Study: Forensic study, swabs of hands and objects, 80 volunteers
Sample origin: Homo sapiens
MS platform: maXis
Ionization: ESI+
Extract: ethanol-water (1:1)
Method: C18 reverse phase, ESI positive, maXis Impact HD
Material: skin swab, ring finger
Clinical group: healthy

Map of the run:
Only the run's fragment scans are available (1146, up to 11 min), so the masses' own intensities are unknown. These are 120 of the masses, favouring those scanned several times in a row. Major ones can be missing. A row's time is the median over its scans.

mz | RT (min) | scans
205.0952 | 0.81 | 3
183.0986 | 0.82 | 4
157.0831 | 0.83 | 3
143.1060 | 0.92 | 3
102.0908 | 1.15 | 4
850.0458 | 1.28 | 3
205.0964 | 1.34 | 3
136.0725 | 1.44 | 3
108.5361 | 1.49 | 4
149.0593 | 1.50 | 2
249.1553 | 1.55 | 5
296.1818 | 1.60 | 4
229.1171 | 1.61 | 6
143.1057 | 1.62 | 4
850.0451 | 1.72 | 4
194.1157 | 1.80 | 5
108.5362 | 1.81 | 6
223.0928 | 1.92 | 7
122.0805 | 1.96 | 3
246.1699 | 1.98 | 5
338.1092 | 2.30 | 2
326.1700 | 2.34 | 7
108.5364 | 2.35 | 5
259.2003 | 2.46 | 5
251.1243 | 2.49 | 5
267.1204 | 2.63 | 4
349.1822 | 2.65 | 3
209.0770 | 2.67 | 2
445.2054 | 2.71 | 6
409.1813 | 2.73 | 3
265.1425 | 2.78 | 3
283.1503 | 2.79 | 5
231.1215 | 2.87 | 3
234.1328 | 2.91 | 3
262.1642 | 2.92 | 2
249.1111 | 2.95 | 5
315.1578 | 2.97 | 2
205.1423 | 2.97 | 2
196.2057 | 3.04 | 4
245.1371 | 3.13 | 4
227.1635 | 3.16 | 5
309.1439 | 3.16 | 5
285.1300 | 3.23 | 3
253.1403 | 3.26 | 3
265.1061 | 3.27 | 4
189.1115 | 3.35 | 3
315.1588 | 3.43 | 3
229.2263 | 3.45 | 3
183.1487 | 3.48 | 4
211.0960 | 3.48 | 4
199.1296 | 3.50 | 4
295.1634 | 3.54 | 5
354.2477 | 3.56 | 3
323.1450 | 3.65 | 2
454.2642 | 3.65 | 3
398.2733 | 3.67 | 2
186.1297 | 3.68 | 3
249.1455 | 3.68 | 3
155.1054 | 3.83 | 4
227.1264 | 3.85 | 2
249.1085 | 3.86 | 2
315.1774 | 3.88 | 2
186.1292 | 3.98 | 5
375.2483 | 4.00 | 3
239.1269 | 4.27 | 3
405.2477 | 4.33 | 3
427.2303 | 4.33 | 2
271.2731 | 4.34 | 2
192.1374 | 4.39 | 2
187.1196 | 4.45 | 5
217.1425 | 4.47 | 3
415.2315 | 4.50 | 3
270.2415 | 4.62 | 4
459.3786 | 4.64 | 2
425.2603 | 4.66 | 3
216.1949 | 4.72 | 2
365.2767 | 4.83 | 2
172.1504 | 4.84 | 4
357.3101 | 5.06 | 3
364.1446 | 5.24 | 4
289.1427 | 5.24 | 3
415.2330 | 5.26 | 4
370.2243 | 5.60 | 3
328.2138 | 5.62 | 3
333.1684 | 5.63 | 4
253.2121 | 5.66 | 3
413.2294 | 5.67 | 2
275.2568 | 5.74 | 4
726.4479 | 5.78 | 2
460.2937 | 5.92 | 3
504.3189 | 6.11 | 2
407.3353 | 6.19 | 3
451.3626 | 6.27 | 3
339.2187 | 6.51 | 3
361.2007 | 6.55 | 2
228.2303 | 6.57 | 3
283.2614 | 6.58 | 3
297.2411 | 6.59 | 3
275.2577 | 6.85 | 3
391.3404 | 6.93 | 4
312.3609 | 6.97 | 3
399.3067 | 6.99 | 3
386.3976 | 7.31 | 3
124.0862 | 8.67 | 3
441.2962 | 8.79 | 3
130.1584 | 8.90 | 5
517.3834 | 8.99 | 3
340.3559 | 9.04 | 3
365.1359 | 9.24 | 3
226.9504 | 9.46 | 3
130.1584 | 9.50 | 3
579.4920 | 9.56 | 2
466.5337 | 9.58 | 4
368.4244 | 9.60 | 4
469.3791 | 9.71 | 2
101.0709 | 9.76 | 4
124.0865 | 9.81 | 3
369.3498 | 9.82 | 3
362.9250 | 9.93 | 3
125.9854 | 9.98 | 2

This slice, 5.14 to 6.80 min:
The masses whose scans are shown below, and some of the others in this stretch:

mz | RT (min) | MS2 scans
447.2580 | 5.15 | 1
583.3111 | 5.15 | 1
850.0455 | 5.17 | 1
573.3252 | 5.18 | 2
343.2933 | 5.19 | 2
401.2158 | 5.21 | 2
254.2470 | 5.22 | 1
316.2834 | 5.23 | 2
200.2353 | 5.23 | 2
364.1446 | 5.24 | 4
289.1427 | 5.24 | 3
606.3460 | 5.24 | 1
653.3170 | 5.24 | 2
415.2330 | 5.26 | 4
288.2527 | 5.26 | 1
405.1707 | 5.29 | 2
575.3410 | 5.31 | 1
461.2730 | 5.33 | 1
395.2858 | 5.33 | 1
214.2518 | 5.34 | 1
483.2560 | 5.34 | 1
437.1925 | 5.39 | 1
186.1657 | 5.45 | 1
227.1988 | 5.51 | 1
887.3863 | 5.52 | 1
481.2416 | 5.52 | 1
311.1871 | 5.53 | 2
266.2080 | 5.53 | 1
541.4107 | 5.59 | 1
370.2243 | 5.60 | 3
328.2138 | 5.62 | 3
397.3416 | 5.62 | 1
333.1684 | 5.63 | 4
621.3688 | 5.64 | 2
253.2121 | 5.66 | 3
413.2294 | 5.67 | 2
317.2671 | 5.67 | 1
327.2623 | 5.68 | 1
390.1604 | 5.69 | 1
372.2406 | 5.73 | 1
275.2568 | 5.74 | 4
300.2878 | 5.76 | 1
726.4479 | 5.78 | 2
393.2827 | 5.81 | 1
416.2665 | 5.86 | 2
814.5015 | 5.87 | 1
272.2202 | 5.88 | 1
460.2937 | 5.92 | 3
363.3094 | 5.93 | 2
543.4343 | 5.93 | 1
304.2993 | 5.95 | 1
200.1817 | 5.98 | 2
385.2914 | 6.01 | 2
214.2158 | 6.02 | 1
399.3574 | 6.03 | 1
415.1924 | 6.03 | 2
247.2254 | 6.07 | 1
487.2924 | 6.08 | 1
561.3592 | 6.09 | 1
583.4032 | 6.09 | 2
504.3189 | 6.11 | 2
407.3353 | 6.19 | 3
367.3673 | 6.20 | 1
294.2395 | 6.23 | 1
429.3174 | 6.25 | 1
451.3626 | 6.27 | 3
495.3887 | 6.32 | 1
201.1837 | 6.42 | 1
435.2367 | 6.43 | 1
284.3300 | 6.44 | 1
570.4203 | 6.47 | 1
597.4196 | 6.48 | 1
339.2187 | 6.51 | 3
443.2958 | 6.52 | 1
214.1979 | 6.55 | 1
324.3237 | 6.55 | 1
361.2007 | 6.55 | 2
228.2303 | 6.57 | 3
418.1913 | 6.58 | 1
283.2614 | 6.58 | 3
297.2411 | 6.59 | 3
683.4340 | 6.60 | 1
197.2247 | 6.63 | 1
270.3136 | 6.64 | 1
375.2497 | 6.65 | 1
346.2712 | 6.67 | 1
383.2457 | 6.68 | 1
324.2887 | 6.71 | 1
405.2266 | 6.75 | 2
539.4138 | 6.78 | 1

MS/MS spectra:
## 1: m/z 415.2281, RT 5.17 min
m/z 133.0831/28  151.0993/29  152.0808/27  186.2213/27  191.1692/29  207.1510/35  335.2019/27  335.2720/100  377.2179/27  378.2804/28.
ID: Neutral losses: SO3 to 335.2720. Small ions: 152.0808 C7H10N3O+. No formula scored well. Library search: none.

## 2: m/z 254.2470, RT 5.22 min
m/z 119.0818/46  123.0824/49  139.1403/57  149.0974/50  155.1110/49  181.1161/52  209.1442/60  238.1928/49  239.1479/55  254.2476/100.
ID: Best ion formula, uncertain: C16H32NO+. Another ion of the same compound would help confirm this. Much of the strong signal is not assigned to this ion.

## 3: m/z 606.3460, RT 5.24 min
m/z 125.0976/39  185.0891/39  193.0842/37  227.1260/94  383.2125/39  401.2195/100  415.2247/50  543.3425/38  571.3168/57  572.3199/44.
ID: Best ion formula, uncertain: C29H52NO12+. Another ion of the same compound would help confirm this.

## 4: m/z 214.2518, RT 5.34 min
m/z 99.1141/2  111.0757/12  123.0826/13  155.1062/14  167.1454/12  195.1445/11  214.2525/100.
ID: Best ion formula, uncertain: C14H32N+.

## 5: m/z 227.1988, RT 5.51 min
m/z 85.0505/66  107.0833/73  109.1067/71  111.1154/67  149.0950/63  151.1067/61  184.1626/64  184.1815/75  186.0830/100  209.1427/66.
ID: Small ions: 111.1154 C8H15+. No formula scored well. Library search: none.

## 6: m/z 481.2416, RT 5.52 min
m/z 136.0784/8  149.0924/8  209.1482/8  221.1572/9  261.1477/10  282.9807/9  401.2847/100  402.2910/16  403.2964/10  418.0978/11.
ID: Neutral losses: SO3 to 401.2847. No formula scored well. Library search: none.

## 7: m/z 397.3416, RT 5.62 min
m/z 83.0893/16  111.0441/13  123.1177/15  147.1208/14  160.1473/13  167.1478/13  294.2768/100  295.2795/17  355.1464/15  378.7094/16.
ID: Best ion formula, uncertain: C23H45N2O3+.

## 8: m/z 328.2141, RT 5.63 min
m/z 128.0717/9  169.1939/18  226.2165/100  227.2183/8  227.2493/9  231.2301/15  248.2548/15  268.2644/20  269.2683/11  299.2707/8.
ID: Small ions: 169.1939 C12H25+. No formula scored well. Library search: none.

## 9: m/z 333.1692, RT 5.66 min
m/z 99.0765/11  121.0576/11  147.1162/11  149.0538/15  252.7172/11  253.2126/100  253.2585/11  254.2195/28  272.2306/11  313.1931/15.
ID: [M+Na]+ of C14H30O5S; a weak lead is C12-ae1s (tentative), CCCCCCCCCCCCOCCOS(=O)(=O)O or something close to it.

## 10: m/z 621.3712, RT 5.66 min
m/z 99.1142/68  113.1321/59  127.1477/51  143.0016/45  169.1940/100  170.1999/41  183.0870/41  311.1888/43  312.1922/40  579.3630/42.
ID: Comes out with scan 9, and the two masses fit one molecule, C14H30O5S, as [M+Na]+ there and [2M+H]+ here. From this scan alone: Neutral losses: C2H2O to 579.3630. Small ions: 169.1940 C12H25+, 127.1477 C9H19+, 113.1321 C8H17+. No formula scored well. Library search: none.

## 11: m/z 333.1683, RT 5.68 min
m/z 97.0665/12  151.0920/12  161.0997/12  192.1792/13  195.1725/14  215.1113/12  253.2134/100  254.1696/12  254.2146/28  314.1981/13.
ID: Neutral losses: SO3 to 253.2134. No formula scored well. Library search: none.

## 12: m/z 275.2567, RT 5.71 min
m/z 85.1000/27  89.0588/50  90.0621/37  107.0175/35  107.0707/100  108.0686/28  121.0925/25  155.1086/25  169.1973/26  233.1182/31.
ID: Best ion formula, uncertain: C16H35O3+. This scan alone may not settle the call. Much of the strong signal is not assigned to this ion.

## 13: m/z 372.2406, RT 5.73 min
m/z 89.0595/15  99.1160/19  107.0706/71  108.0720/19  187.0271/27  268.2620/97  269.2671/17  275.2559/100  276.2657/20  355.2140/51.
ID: [M+NH4]+ of C16H34O6S; a weak lead is 2-(2-dodecoxyethoxy)ethyl hydrogen sulfate, CCCCCCCCCCCCOCCOCCOS(=O)(=O)O or something close to it. Likely class: Organic sulfuric acids and derivatives.
Annotated peaks:
89.0595: C4H9O2+
99.1160: C7H15+
107.0706: C4H11O3+
187.0271: C4H11O6S+
275.2559: C16H35O3+
355.2140: C16H35O6S+

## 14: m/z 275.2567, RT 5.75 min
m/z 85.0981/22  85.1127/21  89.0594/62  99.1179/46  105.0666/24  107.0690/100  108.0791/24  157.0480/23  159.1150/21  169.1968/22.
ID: [M+H]+ of C16H34O3; a weak lead is 2-(2-dodecoxyethoxy)ethanol, CCCCCCCCCCCCOCCOCCO or something close to it.

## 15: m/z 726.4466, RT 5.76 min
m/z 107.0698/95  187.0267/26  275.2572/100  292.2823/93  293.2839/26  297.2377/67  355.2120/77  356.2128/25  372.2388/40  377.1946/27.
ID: Comes out with scan 13, and together they fit one molecule, C16H34O6S, as [M+NH4]+ there and [2M+NH4]+ here. That would make the ion C32H72NO12S2+.
Annotated peaks:
107.0698: C4H11O3+
187.0267: C4H11O6S+
275.2572: C16H35O3+

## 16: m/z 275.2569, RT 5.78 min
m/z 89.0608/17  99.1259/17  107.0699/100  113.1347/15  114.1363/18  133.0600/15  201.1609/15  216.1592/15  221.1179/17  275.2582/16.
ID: Best ion formula, uncertain: C16H35O3+.

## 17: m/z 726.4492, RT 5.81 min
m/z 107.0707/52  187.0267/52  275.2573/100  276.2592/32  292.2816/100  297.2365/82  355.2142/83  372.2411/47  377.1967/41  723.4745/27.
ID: Appears at about the same time as scan 13, and together they fit one molecule, C16H34O6S, as [M+NH4]+ there and [2M+NH4]+ here. The ion is then C32H72NO12S2+.
Annotated peaks:
107.0707: C4H11O3+
187.0267: C4H11O6S+
275.2573: C16H35O3+
355.2142: C16H35O6S+
372.2411: C27H32O+•

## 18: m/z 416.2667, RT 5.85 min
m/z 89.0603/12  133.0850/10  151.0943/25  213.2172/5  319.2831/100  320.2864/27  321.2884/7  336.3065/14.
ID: [M+NH4]+ of C18H38O7S; a weak lead is 2-[2-(2-dodecoxyethoxy)ethoxy]ethyl hydrogen sulfate, CCCCCCCCCCCCOCCOCCOCCOS(=O)(=O)O or something close to it.
Annotated peaks:
89.0603: C4H9O2+
133.0850: C6H13O3+
319.2831: C18H39O4+

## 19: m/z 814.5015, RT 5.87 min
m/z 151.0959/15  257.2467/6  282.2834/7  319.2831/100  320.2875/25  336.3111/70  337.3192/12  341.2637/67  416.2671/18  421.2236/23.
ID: Appears at about the same time as scan 18, and the two masses fit one molecule, C18H38O7S, as [M+NH4]+ there and [2M+NH4]+ here. So this ion is probably C36H80NO14S2+.

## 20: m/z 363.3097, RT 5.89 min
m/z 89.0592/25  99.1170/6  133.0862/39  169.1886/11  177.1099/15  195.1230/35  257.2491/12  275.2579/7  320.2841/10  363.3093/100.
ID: Likely 3,6,9,12-Tetraoxatetracosan-1-ol, CCCCCCCCCCCCOCCOCCOCCOCCO or a close isomer (C20H42O5, [M+H]+). Likely class: Organooxygen compounds.
Ranked candidates for C20H42O5 [M+H]+:
0.31 3,6,9,12-Tetraoxatetracosan-1-ol, CCCCCCCCCCCCOCCOCCOCCOCCO
0.04 2-[2-[2-[2-(4-methylundecoxy)ethoxy]ethoxy]ethoxy]ethanol, CCCCCCCC(C)CCCOCCOCCOCCOCCO
0.03 2-[2-[2-[2-(3-ethyldecoxy)ethoxy]ethoxy]ethoxy]ethanol, CCCCCCCC(CC)CCOCCOCCOCCOCCO
0.62 something else
Annotated peaks:
99.1170: C7H15+
195.1230: C8H19O5+
275.2579: C16H35O3+
363.3093: C20H43O5+ (precursor)

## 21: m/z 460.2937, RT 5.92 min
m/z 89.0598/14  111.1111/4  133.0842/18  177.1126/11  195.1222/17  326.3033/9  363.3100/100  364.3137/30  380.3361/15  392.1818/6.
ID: Neutral losses: SO3 to 380.3361. Small ions: 89.0598 C4H9O2+. No formula scored well. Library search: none.

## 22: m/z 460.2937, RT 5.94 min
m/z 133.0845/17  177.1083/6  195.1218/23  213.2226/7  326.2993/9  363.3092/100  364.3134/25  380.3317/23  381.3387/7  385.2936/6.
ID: [M+NH4]+ of C20H42O8S; a weak lead is CCCCCCCCCCCCOCCOCCOCCOCCOS(=O)(=O)O or something close to it. Likely class: Organic sulfuric acids and derivatives.
Annotated peaks:
133.0845: C6H13O3+
195.1218: C8H19O5+
363.3092: C20H43O5+

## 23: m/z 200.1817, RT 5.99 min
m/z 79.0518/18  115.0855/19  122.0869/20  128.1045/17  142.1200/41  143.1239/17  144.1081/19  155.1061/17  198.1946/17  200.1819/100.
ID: No formula scored well. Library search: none.

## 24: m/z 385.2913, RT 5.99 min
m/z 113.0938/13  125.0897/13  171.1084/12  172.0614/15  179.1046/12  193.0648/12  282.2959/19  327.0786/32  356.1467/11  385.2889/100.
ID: Ion formula C20H42NaO5+; adduct and structure open. Another ion of the same compound would help confirm this. Much of the strong signal is not assigned to this ion.

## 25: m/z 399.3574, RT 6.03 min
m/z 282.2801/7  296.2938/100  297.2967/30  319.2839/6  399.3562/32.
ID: Likely pendecamaine, CCCCCCCCCCCCCCCC(=O)NCCC[N+](C)(C)CC(=O)[O-] or a close isomer (C23H46N2O3, [M+H]+). Likely class: Carboxylic acids and derivatives.
Annotated peaks:
282.2801: C18H36NO+
296.2938: C19H38NO+
399.3562: C23H47N2O3+ (precursor)

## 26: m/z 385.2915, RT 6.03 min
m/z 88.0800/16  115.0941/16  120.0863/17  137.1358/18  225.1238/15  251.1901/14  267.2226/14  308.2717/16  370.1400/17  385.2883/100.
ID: Ion formula C20H42NaO5+; adduct and structure open. Another ion of the same compound would help confirm this. Much of the strong signal is not assigned to this ion.

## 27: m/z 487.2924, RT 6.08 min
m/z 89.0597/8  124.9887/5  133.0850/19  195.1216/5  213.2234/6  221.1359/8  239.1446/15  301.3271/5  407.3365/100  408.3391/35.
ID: Likely C12-alkyl-5-ethoxy-sulfate, CCCCCCCCCCCCOCCOCCOCCOCCOCCOS(=O)(=O)O or a close isomer (C22H46O9S, [M+H]+). Likely class: Organic sulfuric acids and derivatives.
Annotated peaks:
89.0597: C4H9O2+
133.0850: C6H13O3+
195.1216: C8H19O5+
221.1359: C14H21S+
239.1446: C14H23OS+
407.3365: C22H47O6+

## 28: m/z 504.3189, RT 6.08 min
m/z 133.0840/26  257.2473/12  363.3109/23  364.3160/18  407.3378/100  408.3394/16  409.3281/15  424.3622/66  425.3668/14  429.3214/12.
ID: Appears at about the same time as scan 27, and together they fit one molecule, C22H46O9S, as [M+H]+ there and [M+NH4]+ here. So this ion is probably C22H50NO9S+.

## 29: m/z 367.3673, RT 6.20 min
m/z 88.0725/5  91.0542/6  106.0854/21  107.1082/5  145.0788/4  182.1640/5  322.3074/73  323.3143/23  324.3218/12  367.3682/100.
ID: Likely formula C23H46N2O ([M+H]+, ion C23H47N2O+).
Annotated peaks:
91.0542: C7H7+
322.3074: C21H40NO+
367.3682: C23H47N2O+ (precursor)

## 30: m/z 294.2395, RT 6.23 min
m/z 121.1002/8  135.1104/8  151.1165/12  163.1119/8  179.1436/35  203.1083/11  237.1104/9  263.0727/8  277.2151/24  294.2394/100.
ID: Best ion formula, uncertain: C16H33NNaO2+. Another ion of the same compound would help confirm this.

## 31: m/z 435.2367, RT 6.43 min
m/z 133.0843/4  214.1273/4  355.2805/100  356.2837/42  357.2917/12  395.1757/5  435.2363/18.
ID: [M+Na]+ of C19H40O7S; a weak lead is 2-[2-(2-tridecoxyethoxy)ethoxy]ethyl hydrogen sulfate, CCCCCCCCCCCCCOCCOCCOCCOS(=O)(=O)O or something close to it.
Annotated peaks:
355.2805: C19H40NaO4+
435.2363: C19H40NaO7S+ (precursor)

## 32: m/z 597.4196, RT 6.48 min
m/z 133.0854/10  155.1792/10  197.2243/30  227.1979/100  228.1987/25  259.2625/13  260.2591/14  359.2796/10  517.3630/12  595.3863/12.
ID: Best ion formula, uncertain: C30H61O11+. This scan alone may not settle the call. Much of the strong signal is not assigned to this ion.

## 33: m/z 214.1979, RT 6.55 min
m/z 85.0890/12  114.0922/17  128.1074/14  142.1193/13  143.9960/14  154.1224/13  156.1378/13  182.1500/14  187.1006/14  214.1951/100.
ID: No formula scored well. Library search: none.

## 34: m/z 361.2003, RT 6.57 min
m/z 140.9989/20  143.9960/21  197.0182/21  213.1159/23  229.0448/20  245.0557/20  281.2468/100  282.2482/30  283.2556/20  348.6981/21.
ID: No formula scored well. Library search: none.

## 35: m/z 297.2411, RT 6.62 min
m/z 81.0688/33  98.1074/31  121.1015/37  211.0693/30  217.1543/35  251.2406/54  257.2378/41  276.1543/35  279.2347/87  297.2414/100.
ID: Ion formula C18H33O3+; adduct and structure open. Much of the strong signal is not assigned to this ion.

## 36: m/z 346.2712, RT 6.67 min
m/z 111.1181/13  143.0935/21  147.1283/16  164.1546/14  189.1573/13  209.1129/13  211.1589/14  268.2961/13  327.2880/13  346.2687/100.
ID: Best ion formula, uncertain: C20H37NNaO2+. Another ion of the same compound would help confirm this.

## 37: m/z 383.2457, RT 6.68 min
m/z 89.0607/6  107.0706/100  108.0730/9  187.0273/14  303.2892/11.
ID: Likely 2-(2-tetradecoxyethoxy)ethyl hydrogen sulfate, CCCCCCCCCCCCCCOCCOCCOS(=O)(=O)O or a close isomer (C18H38O6S, [M+H]+). Likely class: Organic sulfuric acids and derivatives.
Annotated peaks:
107.0706: C4H11O3+
187.0273: C4H11O6S+
303.2892: C18H39O3+

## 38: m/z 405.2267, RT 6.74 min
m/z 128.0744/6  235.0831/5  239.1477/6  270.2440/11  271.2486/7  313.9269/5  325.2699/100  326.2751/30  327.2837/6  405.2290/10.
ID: Appears at about the same time as scan 37, and the two masses fit one molecule, C18H38O6S, as [M+H]+ there and [M+Na]+ here. Likely 2-(2-tetradecoxyethoxy)ethyl hydrogen sulfate, CCCCCCCCCCCCCCOCCOCCOS(=O)(=O)O or a close isomer (C18H38O6S, [M+Na]+). Likely class: Organic sulfuric acids and derivatives. Another ion of the same compound would help confirm this.
Annotated peaks:
239.1477: C10H23O6+
325.2699: C18H38NaO3+
405.2290: C18H38NaO6S+ (precursor)

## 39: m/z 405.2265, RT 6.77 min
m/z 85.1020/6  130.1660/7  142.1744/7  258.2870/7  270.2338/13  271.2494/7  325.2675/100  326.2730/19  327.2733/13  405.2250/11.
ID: Elutes with scan 37, and together they fit one molecule, C18H38O6S, as [M+H]+ there and [M+Na]+ here. That would make the ion C18H38NaO6S+.

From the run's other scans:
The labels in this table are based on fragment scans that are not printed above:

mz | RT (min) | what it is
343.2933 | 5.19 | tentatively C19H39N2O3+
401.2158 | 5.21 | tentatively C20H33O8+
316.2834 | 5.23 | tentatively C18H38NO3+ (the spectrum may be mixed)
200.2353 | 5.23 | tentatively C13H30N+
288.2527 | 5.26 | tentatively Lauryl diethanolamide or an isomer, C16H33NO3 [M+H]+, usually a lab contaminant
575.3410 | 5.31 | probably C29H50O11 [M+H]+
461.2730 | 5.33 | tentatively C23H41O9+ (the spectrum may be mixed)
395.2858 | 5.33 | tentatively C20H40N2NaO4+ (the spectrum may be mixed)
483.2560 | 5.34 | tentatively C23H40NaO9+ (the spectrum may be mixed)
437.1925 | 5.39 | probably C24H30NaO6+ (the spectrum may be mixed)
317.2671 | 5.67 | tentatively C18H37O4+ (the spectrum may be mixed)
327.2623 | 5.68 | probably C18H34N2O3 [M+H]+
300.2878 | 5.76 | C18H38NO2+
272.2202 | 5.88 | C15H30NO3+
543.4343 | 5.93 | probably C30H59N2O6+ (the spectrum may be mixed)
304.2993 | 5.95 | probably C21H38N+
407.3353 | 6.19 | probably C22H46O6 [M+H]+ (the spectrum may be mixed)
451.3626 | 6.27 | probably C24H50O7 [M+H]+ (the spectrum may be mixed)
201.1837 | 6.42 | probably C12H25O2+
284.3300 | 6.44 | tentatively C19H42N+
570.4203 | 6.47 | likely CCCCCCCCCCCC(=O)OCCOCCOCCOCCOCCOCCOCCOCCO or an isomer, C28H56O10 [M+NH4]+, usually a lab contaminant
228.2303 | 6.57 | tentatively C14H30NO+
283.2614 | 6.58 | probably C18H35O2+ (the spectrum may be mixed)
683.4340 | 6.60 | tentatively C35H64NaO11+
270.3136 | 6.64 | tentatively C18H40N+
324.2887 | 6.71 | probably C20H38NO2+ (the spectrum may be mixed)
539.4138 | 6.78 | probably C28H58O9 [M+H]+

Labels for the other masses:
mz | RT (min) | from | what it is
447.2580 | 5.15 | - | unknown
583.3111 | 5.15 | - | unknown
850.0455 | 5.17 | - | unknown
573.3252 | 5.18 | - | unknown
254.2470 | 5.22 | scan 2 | tentatively C16H32NO+ (the spectrum may be mixed)
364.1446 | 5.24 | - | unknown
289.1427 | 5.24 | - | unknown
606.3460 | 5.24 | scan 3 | tentatively C29H52NO12+
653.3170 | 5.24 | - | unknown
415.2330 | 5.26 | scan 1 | unknown
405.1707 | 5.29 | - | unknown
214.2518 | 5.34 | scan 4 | tentatively C14H32N+
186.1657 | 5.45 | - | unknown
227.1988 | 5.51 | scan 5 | unknown
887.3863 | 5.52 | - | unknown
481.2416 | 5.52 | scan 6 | unknown
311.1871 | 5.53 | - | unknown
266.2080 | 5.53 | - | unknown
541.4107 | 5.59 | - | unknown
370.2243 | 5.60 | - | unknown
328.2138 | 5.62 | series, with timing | probably [M+NH4]+ of the molecule that gives 333.1684 (tentatively C12-ae1s (tentative) or an isomer), usually a lab contaminant
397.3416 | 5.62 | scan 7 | tentatively C23H45N2O3+
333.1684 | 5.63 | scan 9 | tentatively C12-ae1s (tentative) or an isomer, C14H30O5S [M+Na]+, usually a lab contaminant
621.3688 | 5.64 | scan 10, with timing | probably [2M+H]+ of the molecule that gives 333.1684 (tentatively C12-ae1s (tentative) or an isomer), usually a lab contaminant
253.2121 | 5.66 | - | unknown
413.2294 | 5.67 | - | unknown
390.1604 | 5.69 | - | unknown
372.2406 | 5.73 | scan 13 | tentatively 2-(2-dodecoxyethoxy)ethyl hydrogen sulfate or an isomer, C16H34O6S [M+NH4]+, usually a lab contaminant
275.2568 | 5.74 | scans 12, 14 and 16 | tentatively 2-(2-dodecoxyethoxy)ethanol or an isomer, C16H34O3 [M+H]+, usually a lab contaminant
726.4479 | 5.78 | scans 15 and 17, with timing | probably [2M+NH4]+ of the molecule that gives 372.2406 (tentatively 2-(2-dodecoxyethoxy)ethyl hydrogen sulfate or an isomer), usually a lab contaminant
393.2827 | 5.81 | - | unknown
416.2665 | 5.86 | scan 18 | tentatively 2-[2-(2-dodecoxyethoxy)ethoxy]ethyl hydrogen sulfate or an isomer, C18H38O7S [M+NH4]+, usually a lab contaminant
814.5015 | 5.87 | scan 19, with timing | probably [2M+NH4]+ of the molecule that gives 416.2665 (C18H38O7S), usually a lab contaminant
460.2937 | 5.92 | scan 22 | tentatively CCCCCCCCCCCCOCCOCCOCCOCCOS(=O)(=O)O or an isomer, C20H42O8S [M+NH4]+, usually a lab contaminant
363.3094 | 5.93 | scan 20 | likely 3,6,9,12-Tetraoxatetracosan-1-ol or an isomer, C20H42O5 [M+H]+, usually a lab contaminant
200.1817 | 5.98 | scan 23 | unknown
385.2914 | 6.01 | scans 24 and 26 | probably C20H42NaO5+ (the spectrum may be mixed)
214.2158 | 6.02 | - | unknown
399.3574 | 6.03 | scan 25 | likely pendecamaine or an isomer, C23H46N2O3 [M+H]+, usually a lab contaminant
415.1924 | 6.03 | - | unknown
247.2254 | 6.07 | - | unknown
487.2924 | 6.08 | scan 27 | likely C12-alkyl-5-ethoxy-sulfate or an isomer, C22H46O9S [M+H]+, usually a lab contaminant
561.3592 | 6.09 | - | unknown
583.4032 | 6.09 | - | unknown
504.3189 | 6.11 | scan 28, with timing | probably [M+NH4]+ of the molecule that gives 487.2924 (likely C12-alkyl-5-ethoxy-sulfate or an isomer), usually a lab contaminant
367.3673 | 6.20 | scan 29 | probably C23H46N2O [M+H]+
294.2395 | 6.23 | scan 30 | tentatively C16H33NNaO2+
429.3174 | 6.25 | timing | probably [M+Na]+ of the molecule that gives 407.3353 (C22H46O6)
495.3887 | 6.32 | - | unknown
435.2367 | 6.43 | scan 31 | tentatively 2-[2-(2-tridecoxyethoxy)ethoxy]ethyl hydrogen sulfate or an isomer, C19H40O7S [M+Na]+, usually a lab contaminant
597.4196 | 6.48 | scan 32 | tentatively C30H61O11+ (the spectrum may be mixed)
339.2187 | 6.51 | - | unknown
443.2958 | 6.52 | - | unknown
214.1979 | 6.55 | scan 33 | unknown
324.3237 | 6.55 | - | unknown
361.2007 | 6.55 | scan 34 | unknown
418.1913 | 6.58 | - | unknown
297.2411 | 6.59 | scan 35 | probably C18H33O3+ (the spectrum may be mixed)
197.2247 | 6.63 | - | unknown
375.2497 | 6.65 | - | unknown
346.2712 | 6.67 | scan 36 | tentatively C20H37NNaO2+
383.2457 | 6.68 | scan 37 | likely 2-(2-tetradecoxyethoxy)ethyl hydrogen sulfate or an isomer, C18H38O6S [M+H]+, usually a lab contaminant
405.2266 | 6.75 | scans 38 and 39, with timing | probably [M+Na]+ of the molecule that gives 383.2457 (C18H38O6S), usually a lab contaminant

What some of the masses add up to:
- At 5.63 min, 3 masses probably come from one molecule, tentatively C12-ae1s (tentative) or an isomer (C14H30O5S), usually a lab contaminant: 333.1684 [M+Na]+, 328.2138 [M+NH4]+ and 621.3688 [2M+H]+.
- At 5.73 min, 2 masses probably come from one molecule, tentatively 2-(2-dodecoxyethoxy)ethyl hydrogen sulfate or an isomer (C16H34O6S), usually a lab contaminant: 372.2406 [M+NH4]+ and 726.4479 [2M+NH4]+.
- At 5.86 min, 2 masses probably come from one molecule, tentatively 2-[2-(2-dodecoxyethoxy)ethoxy]ethyl hydrogen sulfate or an isomer (C18H38O7S), usually a lab contaminant: 416.2665 [M+NH4]+ and 814.5015 [2M+NH4]+.
- At 6.08 min, 2 masses probably come from one molecule, likely C12-alkyl-5-ethoxy-sulfate or an isomer (C22H46O9S), usually a lab contaminant: 487.2924 [M+H]+ and 504.3189 [M+NH4]+.
- At 6.19 min, 2 masses probably come from one molecule, C22H46O6: 407.3353 [M+H]+ and 429.3174 [M+Na]+.
- At 6.68 min, 2 masses probably come from one molecule, likely 2-(2-tetradecoxyethoxy)ethyl hydrogen sulfate or an isomer (C18H38O6S), usually a lab contaminant: 383.2457 [M+H]+ and 405.2266 [M+Na]+.